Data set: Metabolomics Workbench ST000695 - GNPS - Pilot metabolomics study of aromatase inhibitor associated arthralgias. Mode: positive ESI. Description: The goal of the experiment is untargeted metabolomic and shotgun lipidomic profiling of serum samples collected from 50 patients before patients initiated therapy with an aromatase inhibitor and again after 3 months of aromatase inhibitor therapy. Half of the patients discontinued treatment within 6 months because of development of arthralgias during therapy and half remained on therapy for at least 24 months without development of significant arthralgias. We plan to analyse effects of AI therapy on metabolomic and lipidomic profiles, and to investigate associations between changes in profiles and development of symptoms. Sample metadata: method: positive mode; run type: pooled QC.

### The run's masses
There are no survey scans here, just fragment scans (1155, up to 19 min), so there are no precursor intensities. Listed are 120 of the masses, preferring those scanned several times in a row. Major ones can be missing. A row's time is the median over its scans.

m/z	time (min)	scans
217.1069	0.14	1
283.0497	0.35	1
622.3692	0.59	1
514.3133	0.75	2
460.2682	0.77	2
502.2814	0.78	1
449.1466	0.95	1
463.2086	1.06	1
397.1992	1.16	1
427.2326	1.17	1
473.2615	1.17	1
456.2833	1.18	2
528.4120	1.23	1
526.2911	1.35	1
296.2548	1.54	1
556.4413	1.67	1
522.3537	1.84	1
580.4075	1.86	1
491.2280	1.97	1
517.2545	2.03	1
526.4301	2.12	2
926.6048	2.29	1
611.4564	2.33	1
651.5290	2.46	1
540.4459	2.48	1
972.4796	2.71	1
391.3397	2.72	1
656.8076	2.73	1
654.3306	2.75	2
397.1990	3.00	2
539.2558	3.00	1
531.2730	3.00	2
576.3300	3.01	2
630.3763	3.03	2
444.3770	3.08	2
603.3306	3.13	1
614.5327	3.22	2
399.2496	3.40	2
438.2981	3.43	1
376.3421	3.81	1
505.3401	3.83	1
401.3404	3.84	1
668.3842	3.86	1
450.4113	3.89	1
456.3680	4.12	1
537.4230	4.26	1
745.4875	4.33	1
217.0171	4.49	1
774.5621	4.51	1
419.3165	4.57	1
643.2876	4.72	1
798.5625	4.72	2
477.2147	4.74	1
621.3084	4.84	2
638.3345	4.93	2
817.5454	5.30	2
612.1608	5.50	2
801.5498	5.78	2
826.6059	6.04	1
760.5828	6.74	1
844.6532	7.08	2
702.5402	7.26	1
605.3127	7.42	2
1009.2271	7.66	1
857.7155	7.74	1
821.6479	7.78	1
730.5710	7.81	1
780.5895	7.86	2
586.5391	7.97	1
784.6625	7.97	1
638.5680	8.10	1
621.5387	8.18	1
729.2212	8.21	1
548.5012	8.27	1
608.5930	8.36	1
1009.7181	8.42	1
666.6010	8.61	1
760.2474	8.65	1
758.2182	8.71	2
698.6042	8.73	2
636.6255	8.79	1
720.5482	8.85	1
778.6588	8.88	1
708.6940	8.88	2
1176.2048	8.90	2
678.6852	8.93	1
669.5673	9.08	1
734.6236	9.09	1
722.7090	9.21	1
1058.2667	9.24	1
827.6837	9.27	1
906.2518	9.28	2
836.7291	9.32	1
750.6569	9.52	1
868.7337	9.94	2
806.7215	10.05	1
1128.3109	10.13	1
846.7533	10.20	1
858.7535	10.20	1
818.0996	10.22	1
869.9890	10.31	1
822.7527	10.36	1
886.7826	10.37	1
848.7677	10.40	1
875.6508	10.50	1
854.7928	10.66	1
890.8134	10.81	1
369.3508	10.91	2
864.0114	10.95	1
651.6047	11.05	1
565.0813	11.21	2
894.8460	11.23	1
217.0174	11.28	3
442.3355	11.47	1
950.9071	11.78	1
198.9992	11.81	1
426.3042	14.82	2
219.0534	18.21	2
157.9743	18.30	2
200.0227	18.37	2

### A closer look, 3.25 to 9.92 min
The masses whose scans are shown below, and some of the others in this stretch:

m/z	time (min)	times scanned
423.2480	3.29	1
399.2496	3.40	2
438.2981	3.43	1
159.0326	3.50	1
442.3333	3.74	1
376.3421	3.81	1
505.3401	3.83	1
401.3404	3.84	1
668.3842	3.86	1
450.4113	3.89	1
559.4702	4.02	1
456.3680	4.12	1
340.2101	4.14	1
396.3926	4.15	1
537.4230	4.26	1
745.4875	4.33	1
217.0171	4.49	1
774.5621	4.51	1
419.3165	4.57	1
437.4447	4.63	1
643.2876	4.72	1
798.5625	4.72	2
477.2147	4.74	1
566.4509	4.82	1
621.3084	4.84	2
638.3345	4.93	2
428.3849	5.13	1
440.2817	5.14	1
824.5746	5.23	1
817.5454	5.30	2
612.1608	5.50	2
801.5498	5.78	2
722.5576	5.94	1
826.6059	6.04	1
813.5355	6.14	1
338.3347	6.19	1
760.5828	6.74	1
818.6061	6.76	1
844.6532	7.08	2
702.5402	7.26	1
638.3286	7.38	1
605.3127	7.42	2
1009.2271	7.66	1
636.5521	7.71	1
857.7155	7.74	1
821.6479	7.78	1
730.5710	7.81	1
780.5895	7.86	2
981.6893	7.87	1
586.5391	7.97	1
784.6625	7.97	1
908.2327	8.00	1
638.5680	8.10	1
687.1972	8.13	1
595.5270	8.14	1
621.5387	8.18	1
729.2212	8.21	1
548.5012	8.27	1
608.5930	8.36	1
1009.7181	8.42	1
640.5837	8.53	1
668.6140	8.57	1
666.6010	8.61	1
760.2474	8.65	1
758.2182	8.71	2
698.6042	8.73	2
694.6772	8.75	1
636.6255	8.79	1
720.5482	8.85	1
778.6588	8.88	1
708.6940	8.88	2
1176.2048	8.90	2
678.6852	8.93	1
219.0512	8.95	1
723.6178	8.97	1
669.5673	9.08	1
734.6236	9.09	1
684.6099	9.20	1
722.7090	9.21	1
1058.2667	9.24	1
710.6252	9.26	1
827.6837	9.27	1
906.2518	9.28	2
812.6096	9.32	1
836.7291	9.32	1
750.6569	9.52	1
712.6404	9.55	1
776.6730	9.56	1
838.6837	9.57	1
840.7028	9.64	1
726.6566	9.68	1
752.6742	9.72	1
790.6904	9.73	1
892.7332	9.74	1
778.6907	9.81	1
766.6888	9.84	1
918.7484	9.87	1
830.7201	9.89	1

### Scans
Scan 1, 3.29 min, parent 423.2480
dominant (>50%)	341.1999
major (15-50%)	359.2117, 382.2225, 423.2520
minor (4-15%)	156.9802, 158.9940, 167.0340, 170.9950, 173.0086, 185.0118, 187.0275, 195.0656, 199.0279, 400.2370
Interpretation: Tentative formulas, best first: C22H35N2O6+ 0.12. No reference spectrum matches.

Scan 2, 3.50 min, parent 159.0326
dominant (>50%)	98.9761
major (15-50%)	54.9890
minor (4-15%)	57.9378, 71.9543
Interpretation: Reads as inorganic or metal-containing ion.

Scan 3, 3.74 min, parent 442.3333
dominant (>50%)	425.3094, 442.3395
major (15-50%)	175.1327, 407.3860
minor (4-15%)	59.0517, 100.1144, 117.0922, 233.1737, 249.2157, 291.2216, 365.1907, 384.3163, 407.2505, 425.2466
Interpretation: Mass differences fit NH3 to 425.3094. Small ions: 117.0922 C6H13O2+. No formula scored well. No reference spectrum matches.

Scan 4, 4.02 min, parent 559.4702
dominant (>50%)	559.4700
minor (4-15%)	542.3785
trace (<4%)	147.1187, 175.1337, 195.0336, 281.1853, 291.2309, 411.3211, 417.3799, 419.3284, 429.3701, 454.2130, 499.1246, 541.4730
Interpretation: Tentative composition C36H63O4+. This ion alone may not settle the call.

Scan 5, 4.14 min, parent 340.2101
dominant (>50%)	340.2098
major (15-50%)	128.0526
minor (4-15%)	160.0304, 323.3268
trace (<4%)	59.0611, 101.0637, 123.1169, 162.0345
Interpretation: Small ions: 123.1169 C9H15+, 59.0611 C2H7N2+. No formula scored well. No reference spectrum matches.

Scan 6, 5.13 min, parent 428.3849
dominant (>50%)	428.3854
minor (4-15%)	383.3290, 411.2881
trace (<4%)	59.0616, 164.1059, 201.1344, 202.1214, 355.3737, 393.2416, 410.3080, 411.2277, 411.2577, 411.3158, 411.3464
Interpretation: Mass differences fit C2H7N to 383.3290. Small ions: 59.0616 C2H7N2+. No formula scored well. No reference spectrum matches.

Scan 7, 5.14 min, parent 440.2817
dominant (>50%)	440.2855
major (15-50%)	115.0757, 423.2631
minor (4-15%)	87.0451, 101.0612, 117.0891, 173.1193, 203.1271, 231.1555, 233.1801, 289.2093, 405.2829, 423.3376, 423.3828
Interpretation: Small ions: 87.0451 C4H7O2+. No formula scored well. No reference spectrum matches.

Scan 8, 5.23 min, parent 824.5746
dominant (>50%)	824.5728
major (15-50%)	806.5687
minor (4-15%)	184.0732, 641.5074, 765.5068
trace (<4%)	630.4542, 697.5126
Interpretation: Mass differences fit H2O to 806.5687, C3H9N to 765.5068. No formula scored well. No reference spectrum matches.

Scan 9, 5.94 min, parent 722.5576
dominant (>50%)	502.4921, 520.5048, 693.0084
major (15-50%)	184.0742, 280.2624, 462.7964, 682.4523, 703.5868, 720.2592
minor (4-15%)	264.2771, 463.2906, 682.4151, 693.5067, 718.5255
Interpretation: Tentative composition C40H77NNaO8+.

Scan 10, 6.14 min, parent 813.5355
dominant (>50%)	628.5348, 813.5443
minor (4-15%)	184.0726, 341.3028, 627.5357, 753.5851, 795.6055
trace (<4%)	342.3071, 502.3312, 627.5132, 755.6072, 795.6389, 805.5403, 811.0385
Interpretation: A weak lead: PS 37:5, C43H74NO10P, [M+NH4]+.
Peak assignments:
- 628.5348 C40H70NO4+
- 813.5443 C43H78N2O10P+ precursor

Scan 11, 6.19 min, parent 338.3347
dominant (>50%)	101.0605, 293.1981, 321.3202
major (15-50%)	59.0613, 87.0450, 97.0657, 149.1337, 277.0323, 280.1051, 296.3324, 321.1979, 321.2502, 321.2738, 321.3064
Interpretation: Small ions: 101.0605 C5H9O2+, 97.0657 C6H9O+, 87.0450 C4H7O2+, 59.0613 C2H7N2+. No formula scored well. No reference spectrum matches.

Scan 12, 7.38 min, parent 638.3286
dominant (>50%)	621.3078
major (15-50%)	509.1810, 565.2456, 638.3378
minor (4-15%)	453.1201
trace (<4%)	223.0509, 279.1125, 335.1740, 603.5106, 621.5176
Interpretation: Mass differences fit NH3 to 621.3078. Tentative formulas, best first: C36H48NO9+ 0.12. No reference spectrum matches.

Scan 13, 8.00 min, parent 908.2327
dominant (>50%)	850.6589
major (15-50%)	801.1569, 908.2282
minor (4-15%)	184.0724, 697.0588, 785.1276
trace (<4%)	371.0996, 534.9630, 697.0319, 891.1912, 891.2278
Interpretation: Reads as siloxane background ion. This scan alone may not settle the call.

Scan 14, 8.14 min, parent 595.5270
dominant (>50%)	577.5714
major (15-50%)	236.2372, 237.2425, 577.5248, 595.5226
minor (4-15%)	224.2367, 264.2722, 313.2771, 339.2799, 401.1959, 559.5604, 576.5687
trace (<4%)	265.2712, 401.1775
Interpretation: Tentative composition C37H71O5+. Much of the strong signal is not assigned to this ion.

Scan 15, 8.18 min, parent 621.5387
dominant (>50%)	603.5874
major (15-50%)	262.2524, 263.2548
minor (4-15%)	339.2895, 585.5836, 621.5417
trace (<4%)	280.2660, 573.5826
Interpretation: Tentative composition C39H73O5+. Much of the strong signal is not assigned to this ion.

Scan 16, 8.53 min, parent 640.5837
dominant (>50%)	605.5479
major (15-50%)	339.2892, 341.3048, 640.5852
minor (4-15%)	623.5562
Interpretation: Tentative composition C39H78NO5+. This ion alone may not settle the call.

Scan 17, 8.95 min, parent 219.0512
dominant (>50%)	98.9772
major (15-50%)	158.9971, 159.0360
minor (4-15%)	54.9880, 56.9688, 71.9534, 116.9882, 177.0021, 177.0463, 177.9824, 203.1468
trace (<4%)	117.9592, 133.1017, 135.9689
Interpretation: Reads as metal adduct ion.

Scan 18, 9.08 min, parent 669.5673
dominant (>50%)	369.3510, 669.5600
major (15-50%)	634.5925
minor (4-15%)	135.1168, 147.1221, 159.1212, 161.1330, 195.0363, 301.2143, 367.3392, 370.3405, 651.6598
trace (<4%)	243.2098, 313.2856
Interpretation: Small ions: 161.1330 C12H17+, 135.1168 C10H15+. No formula scored well. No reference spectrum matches.

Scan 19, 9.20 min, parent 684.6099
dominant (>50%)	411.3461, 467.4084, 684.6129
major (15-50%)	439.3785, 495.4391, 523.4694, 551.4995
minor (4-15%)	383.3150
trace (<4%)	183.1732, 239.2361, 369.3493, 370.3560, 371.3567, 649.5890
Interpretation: [M+NH4]+ of TG 38:0, C41H78O6 (rule-based lipid annotation). Sum composition; the individual chains are not resolved.
Peak assignments:
- 383.3150 C23H43O4+
- 411.3461 C25H47O4+
- 439.3785 C27H51O4+
- 467.4084 C29H55O4+
- 684.6129 C41H82NO6+ precursor

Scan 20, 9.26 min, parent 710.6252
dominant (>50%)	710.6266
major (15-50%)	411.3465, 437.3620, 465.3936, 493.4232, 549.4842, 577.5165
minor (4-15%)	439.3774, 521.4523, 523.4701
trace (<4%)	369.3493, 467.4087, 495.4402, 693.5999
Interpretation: Lipid: TG 40:1 (C43H80O6, [M+NH4]+).
Peak assignments:
- 411.3465 C25H47O4+
- 437.3620 C27H49O4+
- 439.3774 C27H51O4+
- 465.3936 C29H53O4+
- 467.4087 C29H55O4+
- 495.4402 C31H59O4+
- 710.6266 C43H84NO6+ precursor

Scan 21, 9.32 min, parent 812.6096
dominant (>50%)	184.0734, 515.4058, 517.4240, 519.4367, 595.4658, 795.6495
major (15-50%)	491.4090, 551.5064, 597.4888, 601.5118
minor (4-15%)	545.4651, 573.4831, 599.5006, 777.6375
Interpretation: phosphatidylcholine; PC 38:3; C46H86NO8P; [M+H]+. Only the total of carbons and double bonds is known.
Peak assignments:
- 184.0734 C5H15NO4P+
- 491.4090 C31H55O4+
- 517.4240 C33H57O4+
- 551.5064 C35H67O4+
- 597.4888 C32H70O7P+

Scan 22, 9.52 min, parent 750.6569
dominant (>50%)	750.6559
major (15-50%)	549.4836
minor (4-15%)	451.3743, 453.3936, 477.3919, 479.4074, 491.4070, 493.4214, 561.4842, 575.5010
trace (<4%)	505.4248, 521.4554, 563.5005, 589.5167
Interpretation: Lipid: TG 43:2 (C46H84O6, [M+NH4]+). Only the total of carbons and double bonds is known.
Peak assignments:
- 453.3936 C28H53O4+
- 505.4248 C32H57O4+
- 521.4554 C33H61O4+
- 750.6559 C46H88NO6+ precursor

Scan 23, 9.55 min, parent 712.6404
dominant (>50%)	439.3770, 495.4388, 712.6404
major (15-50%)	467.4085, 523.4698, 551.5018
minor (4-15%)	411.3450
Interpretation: [M+NH4]+ of TG 40:0, C43H82O6 (rule-based lipid annotation). Sum composition; the individual chains are not resolved.
Peak assignments:
- 439.3770 C27H51O4+
- 467.4085 C29H55O4+
- 551.5018 C35H67O4+
- 712.6404 C43H86NO6+ precursor

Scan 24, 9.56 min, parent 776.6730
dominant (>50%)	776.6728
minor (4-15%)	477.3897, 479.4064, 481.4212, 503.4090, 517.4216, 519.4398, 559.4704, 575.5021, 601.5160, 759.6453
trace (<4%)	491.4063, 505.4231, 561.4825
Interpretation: Level 3: TG 45:3 | C48H86O6 | [M+NH4]+.
Peak assignments:
- 503.4090 C32H55O4+
- 519.4398 C33H59O4+
- 559.4704 C36H63O4+
- 575.5021 C37H67O4+
- 776.6728 C48H90NO6+ precursor

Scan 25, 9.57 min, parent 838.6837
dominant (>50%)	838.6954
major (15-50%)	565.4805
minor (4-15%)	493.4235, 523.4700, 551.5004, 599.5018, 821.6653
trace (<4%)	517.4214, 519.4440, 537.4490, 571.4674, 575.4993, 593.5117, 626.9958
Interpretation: Tentative composition C53H92NO6+. This scan alone may not settle the call.

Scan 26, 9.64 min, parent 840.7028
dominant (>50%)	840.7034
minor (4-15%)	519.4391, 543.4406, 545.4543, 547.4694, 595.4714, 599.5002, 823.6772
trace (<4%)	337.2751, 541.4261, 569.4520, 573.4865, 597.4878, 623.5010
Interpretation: Lipid: TG 50:6 (C53H90O6, [M+NH4]+).
Peak assignments:
- 337.2751 C21H37O3+
- 519.4391 C33H59O4+
- 541.4261 C35H57O4+
- 543.4406 C35H59O4+
- 573.4865 C37H65O4+
- 595.4714 C39H63O4+
- 597.4878 C39H65O4+
- 840.7034 C53H94NO6+ precursor

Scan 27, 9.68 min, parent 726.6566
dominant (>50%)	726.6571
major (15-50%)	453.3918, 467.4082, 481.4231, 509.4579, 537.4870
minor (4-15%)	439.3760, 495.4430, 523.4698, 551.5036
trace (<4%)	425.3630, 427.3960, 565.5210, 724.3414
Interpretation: Lipid: TG 41:0 (C44H84O6, [M+NH4]+). Only the total of carbons and double bonds is known.
Peak assignments:
- 425.3630 C26H49O4+
- 467.4082 C29H55O4+
- 495.4430 C31H59O4+
- 509.4579 C32H61O4+
- 537.4870 C34H65O4+
- 551.5036 C35H67O4+
- 565.5210 C36H69O4+
- 726.6571 C44H88NO6+ precursor

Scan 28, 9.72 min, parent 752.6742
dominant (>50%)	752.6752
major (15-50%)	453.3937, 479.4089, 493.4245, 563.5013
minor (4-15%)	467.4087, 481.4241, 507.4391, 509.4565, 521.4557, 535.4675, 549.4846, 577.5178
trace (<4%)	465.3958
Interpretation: Level 3: TG 43:1 | C46H86O6 | [M+NH4]+. Sum composition; the individual chains are not resolved.
Peak assignments:
- 453.3937 C28H53O4+
- 465.3958 C29H53O4+
- 467.4087 C29H55O4+
- 479.4089 C30H55O4+
- 481.4241 C30H57O4+
- 493.4245 C31H57O4+
- 509.4565 C32H61O4+
- 521.4557 C33H61O4+
- 577.5178 C37H69O4+
- 752.6752 C46H90NO6+ precursor

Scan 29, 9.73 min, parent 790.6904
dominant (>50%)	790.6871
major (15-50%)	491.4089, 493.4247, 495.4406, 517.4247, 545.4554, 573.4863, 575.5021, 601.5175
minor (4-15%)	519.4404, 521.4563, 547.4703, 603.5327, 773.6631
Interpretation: Lipid: TG 46:3 (C49H88O6, [M+NH4]+). Only the total of carbons and double bonds is known.
Peak assignments:
- 491.4089 C31H55O4+
- 493.4247 C31H57O4+
- 495.4406 C31H59O4+
- 517.4247 C33H57O4+
- 519.4404 C33H59O4+
- 521.4563 C33H61O4+
- 545.4554 C35H61O4+
- 547.4703 C35H63O4+
- 573.4863 C37H65O4+
- 575.5021 C37H67O4+
- 601.5175 C39H69O4+
- 773.6631 C49H89O6+
- 790.6871 C49H92NO6+ precursor

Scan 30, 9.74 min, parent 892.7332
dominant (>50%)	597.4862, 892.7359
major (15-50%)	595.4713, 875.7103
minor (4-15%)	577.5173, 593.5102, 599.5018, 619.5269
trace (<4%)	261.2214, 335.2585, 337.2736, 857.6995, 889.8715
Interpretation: [M+NH4]+ of TG 54:8, C57H94O6 (rule-based lipid annotation).
Peak assignments:
- 261.2214 C18H29O+
- 577.5173 C37H69O4+
- 595.4713 C39H63O4+
- 597.4862 C39H65O4+
- 599.5018 C39H67O4+
- 857.6995 C57H93O5+
- 875.7103 C57H95O6+
- 892.7359 C57H98NO6+ precursor

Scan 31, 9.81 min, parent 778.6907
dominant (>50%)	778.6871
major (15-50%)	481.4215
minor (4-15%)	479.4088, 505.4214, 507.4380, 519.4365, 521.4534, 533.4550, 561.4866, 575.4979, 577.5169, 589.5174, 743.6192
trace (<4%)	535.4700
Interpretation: triacylglycerol; TG 45:2; C48H88O6; [M+NH4]+. Sum composition; the individual chains are not resolved.
Peak assignments:
- 479.4088 C30H55O4+
- 533.4550 C34H61O4+
- 561.4866 C36H65O4+
- 589.5174 C38H69O4+
- 778.6871 C48H92NO6+ precursor

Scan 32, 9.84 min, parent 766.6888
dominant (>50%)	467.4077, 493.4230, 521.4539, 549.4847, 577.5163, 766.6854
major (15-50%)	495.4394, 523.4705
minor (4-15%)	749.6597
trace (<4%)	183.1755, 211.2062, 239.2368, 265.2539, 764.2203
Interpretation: triacylglycerol; TG 44:1; C47H88O6; [M+NH4]+.
Peak assignments:
- 495.4394 C31H59O4+
- 523.4705 C33H63O4+

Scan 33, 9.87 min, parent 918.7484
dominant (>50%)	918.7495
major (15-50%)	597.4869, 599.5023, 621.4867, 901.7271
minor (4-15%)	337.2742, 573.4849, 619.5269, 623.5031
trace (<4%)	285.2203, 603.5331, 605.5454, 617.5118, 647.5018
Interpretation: Lipid: TG 56:9 (C59H96O6, [M+NH4]+). Sum composition; the individual chains are not resolved.
Peak assignments:
- 337.2742 C21H37O3+
- 597.4869 C39H65O4+
- 599.5023 C39H67O4+
- 603.5331 C39H71O4+
- 621.4867 C41H65O4+
- 623.5031 C41H67O4+
- 647.5018 C43H67O4+
- 901.7271 C59H97O6+
- 918.7495 C59H100NO6+ precursor

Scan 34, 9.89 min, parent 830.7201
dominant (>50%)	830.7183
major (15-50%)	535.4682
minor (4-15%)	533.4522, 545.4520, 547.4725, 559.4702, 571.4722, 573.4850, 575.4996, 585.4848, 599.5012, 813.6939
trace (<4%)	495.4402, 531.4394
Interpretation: Level 3: TG 49:4 | C52H92O6 | [M+NH4]+.
Peak assignments:
- 495.4402 C31H59O4+
- 531.4394 C34H59O4+
- 547.4725 C35H63O4+
- 571.4722 C37H63O4+
- 830.7183 C52H96NO6+ precursor

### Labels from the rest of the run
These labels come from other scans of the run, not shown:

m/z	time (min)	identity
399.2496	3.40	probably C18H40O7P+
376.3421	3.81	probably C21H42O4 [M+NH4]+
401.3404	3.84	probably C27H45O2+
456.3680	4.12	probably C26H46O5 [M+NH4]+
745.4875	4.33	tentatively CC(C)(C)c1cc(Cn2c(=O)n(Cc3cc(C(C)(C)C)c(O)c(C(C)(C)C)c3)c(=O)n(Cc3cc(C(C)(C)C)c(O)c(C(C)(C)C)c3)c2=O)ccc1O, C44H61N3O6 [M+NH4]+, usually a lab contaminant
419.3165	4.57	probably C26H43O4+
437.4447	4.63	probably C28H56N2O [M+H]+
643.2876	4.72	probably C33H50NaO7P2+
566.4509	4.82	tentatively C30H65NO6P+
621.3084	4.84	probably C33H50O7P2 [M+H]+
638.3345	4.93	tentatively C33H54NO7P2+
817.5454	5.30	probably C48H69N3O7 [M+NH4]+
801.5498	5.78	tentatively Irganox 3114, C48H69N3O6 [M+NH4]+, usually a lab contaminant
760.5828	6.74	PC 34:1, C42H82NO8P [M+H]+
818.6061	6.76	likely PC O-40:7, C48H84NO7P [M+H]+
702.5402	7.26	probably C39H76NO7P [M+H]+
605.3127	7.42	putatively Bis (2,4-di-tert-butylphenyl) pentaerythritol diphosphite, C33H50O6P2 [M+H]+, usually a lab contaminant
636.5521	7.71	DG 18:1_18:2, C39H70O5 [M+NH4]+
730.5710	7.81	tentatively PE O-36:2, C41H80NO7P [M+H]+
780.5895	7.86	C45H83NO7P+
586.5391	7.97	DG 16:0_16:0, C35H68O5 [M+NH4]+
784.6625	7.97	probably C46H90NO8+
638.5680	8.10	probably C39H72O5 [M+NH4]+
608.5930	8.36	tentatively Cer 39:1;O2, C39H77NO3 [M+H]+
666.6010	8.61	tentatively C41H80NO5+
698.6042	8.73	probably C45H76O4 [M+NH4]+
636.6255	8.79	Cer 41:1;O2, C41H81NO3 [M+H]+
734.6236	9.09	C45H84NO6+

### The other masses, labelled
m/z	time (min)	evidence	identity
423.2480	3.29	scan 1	unlabelled
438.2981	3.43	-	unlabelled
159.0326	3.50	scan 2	probably an inorganic or metal-containing ion
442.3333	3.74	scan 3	unlabelled
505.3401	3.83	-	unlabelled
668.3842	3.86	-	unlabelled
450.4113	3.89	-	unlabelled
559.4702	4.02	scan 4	tentatively C36H63O4+
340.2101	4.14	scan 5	unlabelled
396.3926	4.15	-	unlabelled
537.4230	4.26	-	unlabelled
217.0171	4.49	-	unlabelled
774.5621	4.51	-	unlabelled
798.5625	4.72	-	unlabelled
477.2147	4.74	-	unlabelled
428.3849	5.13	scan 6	unlabelled
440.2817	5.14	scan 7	unlabelled
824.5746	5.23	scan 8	unlabelled
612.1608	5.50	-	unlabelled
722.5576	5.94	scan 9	tentatively C40H77NNaO8+
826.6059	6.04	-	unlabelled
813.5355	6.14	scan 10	tentatively PS 37:5, C43H74NO10P [M+NH4]+
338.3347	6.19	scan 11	unlabelled
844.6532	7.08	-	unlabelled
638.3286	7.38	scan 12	unlabelled
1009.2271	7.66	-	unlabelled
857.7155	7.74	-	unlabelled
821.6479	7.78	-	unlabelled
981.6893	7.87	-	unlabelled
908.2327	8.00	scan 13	probably a siloxane background ion
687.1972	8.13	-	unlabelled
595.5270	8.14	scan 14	tentatively C37H71O5+ (the spectrum may be mixed)
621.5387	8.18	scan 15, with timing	probably [M+H]+ of the molecule that gives 638.5680 (C39H72O5)
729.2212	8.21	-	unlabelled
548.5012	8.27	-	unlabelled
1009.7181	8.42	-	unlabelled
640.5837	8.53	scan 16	tentatively C39H78NO5+
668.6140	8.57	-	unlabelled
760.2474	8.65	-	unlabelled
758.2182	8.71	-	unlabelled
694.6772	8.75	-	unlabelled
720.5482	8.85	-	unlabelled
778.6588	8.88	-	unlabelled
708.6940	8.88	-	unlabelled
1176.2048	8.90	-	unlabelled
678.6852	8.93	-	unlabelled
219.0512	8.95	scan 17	probably a metal adduct ion
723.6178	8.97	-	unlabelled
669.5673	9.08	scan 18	unlabelled
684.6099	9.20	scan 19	TG 38:0, C41H78O6 [M+NH4]+
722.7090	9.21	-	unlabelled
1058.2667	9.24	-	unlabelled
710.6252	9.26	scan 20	TG 40:1, C43H80O6 [M+NH4]+
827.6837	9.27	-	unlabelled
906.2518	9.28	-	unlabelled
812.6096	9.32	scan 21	PC 38:3, C46H86NO8P [M+H]+
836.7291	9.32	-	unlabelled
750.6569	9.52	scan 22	TG 43:2, C46H84O6 [M+NH4]+
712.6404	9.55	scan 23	TG 40:0, C43H82O6 [M+NH4]+
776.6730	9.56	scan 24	TG 45:3, C48H86O6 [M+NH4]+
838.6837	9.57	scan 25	tentatively C53H92NO6+
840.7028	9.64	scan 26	TG 50:6, C53H90O6 [M+NH4]+
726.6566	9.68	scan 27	TG 41:0, C44H84O6 [M+NH4]+
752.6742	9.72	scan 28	TG 43:1, C46H86O6 [M+NH4]+
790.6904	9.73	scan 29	TG 46:3, C49H88O6 [M+NH4]+
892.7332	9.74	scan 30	TG 54:8, C57H94O6 [M+NH4]+
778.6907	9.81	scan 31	TG 45:2, C48H88O6 [M+NH4]+
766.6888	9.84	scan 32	TG 44:1, C47H88O6 [M+NH4]+
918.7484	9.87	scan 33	TG 56:9, C59H96O6 [M+NH4]+
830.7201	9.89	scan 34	TG 49:4, C52H92O6 [M+NH4]+

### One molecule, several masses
- At 8.10 min, 2 masses probably come from one molecule, C39H72O5: 638.5680 [M+NH4]+ and 621.5387 [M+H]+.